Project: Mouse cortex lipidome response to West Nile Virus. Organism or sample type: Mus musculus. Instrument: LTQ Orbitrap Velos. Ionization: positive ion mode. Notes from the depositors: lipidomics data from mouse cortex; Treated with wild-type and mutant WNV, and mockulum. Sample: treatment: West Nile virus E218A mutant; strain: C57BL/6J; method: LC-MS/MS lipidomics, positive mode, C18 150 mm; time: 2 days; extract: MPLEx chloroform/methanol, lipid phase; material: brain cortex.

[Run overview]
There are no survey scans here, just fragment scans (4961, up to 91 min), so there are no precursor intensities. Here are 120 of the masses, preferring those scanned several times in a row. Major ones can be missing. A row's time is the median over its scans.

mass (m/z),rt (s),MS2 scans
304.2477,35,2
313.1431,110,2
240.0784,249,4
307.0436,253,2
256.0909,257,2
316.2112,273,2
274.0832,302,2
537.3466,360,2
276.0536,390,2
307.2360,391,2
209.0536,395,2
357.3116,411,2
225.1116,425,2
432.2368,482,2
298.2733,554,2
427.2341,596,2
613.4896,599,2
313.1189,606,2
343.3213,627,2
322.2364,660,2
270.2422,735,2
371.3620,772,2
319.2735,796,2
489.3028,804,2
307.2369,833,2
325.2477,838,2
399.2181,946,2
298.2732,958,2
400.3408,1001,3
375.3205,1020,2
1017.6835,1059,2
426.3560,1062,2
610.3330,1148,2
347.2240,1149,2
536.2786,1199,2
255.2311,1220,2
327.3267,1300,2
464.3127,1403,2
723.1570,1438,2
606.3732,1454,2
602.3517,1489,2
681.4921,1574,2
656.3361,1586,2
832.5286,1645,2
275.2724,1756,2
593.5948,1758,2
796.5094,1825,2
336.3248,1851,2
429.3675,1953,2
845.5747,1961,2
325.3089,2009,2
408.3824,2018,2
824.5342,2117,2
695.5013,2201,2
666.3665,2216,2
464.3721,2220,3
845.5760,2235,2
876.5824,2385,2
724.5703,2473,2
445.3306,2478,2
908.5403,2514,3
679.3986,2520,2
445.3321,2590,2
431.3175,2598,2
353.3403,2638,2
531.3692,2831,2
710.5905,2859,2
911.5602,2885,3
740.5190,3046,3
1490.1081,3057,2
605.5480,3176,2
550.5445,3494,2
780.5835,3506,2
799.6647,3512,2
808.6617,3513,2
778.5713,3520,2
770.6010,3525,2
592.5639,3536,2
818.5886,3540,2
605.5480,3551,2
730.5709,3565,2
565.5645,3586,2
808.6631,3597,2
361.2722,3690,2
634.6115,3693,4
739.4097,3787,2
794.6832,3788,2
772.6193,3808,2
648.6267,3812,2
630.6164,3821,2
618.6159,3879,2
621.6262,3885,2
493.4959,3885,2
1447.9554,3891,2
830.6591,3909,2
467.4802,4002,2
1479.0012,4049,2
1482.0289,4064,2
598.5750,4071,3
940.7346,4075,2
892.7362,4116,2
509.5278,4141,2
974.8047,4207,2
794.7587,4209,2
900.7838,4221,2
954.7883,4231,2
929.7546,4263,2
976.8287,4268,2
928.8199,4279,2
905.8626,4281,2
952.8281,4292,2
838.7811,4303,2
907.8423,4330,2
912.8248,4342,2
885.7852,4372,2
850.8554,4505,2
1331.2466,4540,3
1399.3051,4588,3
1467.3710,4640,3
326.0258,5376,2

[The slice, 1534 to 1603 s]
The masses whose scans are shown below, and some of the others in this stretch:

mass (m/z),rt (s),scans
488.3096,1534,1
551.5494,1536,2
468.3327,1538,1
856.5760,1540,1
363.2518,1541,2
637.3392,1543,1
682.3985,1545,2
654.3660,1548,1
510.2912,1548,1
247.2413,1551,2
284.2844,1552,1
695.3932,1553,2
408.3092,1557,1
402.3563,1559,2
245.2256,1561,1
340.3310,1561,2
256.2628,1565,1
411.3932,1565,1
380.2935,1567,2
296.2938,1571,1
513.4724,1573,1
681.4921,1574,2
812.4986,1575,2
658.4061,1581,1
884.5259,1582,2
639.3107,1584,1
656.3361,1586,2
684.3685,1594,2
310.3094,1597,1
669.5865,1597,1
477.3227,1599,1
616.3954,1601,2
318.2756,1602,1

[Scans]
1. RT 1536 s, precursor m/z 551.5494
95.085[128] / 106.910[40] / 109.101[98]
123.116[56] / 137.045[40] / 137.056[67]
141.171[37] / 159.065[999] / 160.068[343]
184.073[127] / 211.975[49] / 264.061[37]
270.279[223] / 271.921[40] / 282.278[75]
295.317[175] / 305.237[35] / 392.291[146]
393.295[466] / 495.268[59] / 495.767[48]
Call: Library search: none. Formula: undetermined. Low-mass fragments fit 123.116 C9H15+, 109.101 C8H13+, 95.085 C7H11+.

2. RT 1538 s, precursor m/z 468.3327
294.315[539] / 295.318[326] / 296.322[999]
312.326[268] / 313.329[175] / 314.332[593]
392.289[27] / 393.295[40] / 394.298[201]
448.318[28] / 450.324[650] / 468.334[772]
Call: Ion formula probably C23H49NO6P+. What was isolated is the M+2 isotope of that ion.

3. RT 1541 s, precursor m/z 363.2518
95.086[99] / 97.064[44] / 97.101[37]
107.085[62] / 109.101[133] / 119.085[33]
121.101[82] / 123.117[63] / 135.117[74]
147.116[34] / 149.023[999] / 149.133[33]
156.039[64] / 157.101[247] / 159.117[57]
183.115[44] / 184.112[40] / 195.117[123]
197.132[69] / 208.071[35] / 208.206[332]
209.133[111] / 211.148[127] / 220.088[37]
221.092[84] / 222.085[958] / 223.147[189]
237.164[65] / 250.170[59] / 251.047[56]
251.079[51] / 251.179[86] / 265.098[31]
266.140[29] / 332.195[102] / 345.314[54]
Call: Ion formula C22H35O4+; adduct and structure open. This scan alone may not settle the call.

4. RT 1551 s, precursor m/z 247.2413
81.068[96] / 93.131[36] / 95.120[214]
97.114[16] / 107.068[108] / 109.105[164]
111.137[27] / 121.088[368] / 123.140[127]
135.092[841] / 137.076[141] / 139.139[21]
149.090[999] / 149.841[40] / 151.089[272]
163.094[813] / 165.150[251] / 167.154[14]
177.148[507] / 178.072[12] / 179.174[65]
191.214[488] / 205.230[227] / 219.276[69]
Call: Ion formula C18H31+; adduct and structure open. This scan alone may not settle the call. Much of the strong signal is not assigned to this ion.

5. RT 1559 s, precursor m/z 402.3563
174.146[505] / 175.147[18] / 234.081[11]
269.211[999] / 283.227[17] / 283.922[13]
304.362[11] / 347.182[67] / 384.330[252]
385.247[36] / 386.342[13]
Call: Ion formula C23H48NO4+; adduct and structure open. This scan alone may not settle the call. Much of the strong signal is not assigned to this ion.

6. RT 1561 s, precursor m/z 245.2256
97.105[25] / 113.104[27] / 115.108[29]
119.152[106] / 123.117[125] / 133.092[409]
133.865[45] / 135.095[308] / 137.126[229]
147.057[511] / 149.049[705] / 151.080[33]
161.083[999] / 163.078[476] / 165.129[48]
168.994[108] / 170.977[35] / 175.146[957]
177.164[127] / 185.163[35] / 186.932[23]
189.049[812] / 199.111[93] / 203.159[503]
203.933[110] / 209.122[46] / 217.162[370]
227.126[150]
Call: Ion formula probably C18H29+. Another ion of the same compound would help confirm this. Much of the strong signal is not assigned to this ion.

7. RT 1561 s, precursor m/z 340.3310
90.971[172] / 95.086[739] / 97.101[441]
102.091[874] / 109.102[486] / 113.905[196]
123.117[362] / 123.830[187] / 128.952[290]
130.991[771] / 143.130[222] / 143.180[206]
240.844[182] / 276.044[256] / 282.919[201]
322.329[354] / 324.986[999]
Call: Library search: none. Formula: undetermined. Low-mass fragments fit 143.180 C10H23+, 123.117 C9H15+, 109.102 C8H13+, 102.091 C5H12NO+, 97.101 C7H13+, 95.086 C7H11+.

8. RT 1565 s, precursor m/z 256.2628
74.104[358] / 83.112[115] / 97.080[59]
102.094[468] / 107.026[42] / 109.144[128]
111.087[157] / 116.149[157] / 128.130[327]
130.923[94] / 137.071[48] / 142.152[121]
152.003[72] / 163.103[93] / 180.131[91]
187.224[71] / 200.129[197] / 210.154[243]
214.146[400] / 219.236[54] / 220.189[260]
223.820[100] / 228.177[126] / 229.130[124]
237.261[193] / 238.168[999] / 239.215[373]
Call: Ion formula probably C16H34NO+. Much of the strong signal is not assigned to this ion.

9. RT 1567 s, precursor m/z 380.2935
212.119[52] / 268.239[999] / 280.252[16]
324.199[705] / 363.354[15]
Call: Ion formula C26H38NO+; adduct and structure open. This scan alone may not settle the call. Much of the strong signal is not assigned to this ion.

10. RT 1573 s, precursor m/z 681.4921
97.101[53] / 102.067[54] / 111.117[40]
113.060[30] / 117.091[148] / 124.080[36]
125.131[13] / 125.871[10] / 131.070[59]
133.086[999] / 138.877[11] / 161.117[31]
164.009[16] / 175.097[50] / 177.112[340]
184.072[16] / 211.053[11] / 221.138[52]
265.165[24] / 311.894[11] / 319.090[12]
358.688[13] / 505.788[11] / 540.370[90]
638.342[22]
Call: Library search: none. Formula: undetermined. Low-mass fragments fit 133.086 C6H13O3+, 131.070 C6H11O3+, 117.091 C6H13O2+, 97.101 C7H13+. Often a marker: 133.086 (polyethylene glycol unit); isomers are possible.

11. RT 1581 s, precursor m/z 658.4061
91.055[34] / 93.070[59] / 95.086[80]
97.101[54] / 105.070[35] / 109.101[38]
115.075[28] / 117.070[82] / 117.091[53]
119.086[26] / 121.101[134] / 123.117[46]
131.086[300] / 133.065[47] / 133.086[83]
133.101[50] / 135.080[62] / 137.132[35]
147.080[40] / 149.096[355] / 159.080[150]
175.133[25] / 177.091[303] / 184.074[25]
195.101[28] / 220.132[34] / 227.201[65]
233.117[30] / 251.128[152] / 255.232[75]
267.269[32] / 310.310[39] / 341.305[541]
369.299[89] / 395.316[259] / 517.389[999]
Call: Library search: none. Ranked ion formulas (unconfirmed): C34H61NO9P+, score 0.36. Mass differences fit C2H8NO4P to 517.389. Low-mass fragments fit 149.096 C10H13O+, 133.101 C10H13+, 131.086 C10H11+, 121.101 C9H13+, 117.091 C6H13O2+, 117.070 C9H9+, 97.101 C7H13+, 95.086 C7H11+, 93.070 C7H9+.

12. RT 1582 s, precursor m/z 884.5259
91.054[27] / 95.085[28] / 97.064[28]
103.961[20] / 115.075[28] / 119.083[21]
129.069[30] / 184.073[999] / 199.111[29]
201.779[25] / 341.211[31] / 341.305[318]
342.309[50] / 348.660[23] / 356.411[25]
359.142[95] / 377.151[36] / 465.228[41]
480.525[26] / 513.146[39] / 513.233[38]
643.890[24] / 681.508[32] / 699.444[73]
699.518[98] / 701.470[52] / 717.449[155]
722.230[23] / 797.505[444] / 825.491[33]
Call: Ion formula probably C46H79NO13P+.
Annotated peaks: 184.073 C5H15NO4P+ | 341.305 C21H41O3+ | 465.228 C28H33O6+ | 701.470 C45H66O4P+ | 717.449 C41H66O8P+

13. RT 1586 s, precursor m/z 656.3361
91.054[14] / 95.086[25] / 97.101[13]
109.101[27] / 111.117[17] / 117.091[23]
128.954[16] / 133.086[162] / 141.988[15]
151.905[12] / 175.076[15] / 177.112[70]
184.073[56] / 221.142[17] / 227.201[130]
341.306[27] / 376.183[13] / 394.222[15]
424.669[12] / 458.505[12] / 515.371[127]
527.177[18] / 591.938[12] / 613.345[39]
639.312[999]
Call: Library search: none. Ranked ion formulas (unconfirmed): C31H50N3O12+, score 0.37. Mass differences fit NH3 to 639.312. Low-mass fragments fit 133.086 C6H13O3+. Often a marker: 133.086 (polyethylene glycol unit); isomers are possible.

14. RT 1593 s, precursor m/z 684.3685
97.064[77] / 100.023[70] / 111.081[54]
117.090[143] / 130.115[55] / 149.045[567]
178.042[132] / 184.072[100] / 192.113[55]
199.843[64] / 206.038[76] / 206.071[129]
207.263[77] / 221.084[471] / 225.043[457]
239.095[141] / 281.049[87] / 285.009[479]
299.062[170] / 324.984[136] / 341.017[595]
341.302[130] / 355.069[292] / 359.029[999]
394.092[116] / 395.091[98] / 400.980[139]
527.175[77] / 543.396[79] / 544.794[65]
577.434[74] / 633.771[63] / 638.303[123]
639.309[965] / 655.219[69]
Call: Reads as siloxane background ion.

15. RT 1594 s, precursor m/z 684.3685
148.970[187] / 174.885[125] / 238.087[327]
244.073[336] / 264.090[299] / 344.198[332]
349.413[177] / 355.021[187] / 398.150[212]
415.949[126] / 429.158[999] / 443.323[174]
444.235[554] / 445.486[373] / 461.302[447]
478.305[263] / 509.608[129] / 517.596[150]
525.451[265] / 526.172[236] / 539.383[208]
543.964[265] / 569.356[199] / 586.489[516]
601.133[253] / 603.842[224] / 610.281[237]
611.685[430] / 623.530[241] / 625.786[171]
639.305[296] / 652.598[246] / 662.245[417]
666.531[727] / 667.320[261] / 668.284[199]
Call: Reads as siloxane background ion. This scan alone may not settle the call.

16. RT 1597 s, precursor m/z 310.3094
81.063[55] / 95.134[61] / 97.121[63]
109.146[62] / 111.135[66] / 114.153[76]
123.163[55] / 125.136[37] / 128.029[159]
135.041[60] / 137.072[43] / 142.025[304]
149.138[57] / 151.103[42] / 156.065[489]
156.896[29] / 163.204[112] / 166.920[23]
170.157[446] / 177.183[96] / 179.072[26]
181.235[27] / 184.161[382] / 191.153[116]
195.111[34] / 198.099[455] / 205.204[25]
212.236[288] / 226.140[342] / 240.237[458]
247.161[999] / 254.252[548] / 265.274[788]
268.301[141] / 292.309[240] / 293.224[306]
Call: Ion formula probably C20H40NO+. Much of the strong signal is not assigned to this ion.

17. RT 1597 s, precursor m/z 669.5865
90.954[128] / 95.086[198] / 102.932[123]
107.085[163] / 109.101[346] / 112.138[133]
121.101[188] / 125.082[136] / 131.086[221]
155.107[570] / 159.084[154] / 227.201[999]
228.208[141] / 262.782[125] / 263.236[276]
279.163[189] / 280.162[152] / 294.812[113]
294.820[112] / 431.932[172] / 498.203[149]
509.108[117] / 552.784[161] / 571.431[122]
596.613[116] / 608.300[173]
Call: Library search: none. Formula: undetermined. Low-mass fragments fit 155.107 C9H15O2+, 131.086 C10H11+, 125.082 C5H9N4+, 121.101 C9H13+, 109.101 C8H13+, 107.085 C8H11+, 95.086 C7H11+.

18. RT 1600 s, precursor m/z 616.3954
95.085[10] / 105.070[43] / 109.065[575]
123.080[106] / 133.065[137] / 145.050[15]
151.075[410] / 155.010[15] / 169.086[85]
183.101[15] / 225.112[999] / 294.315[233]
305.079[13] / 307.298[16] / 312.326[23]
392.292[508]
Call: Ion formula probably C32H59NO8P+.
Annotated peaks: 105.070 C8H9+ | 109.065 C7H9O+ | 123.080 C8H11O+ | 133.065 C9H9O+ | 151.075 C9H11O2+ | 169.086 C9H13O3+ | 225.112 C12H17O4+ | 294.315 C20H40N+ | 392.292 C20H43NO4P+

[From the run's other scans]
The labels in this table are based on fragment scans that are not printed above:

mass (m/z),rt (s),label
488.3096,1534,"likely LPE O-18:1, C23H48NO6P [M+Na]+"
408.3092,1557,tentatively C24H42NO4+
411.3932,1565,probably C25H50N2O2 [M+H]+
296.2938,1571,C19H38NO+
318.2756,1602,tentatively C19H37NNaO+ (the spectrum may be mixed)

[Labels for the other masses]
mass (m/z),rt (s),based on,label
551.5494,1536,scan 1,no label
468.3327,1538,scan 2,perhaps an isotope peak of C23H49NO6P+
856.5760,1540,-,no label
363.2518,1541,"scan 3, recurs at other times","probably C22H35O4+ (perhaps background, or a peak's tail)"
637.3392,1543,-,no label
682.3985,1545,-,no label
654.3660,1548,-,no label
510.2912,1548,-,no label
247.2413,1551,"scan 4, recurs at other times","probably C18H31+ (the spectrum may be mixed) (perhaps background, or a peak's tail)"
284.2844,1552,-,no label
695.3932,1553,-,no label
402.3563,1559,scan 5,probably C23H48NO4+ (the spectrum may be mixed)
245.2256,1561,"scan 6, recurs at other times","tentatively C18H29+ (the spectrum may be mixed) (perhaps background, or a peak's tail)"
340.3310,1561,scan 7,no label
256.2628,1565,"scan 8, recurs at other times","tentatively C16H34NO+ (the spectrum may be mixed) (perhaps background, or a peak's tail)"
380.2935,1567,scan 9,probably C26H38NO+ (the spectrum may be mixed)
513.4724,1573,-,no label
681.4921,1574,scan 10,no label
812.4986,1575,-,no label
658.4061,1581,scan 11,no label
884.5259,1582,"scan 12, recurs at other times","tentatively C46H79NO13P+ (perhaps background, or a peak's tail)"
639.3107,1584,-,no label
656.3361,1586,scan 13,no label
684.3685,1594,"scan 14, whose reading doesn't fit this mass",no label
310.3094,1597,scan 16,tentatively C20H40NO+ (the spectrum may be mixed)
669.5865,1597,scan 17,no label
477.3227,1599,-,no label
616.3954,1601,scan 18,tentatively C32H59NO8P+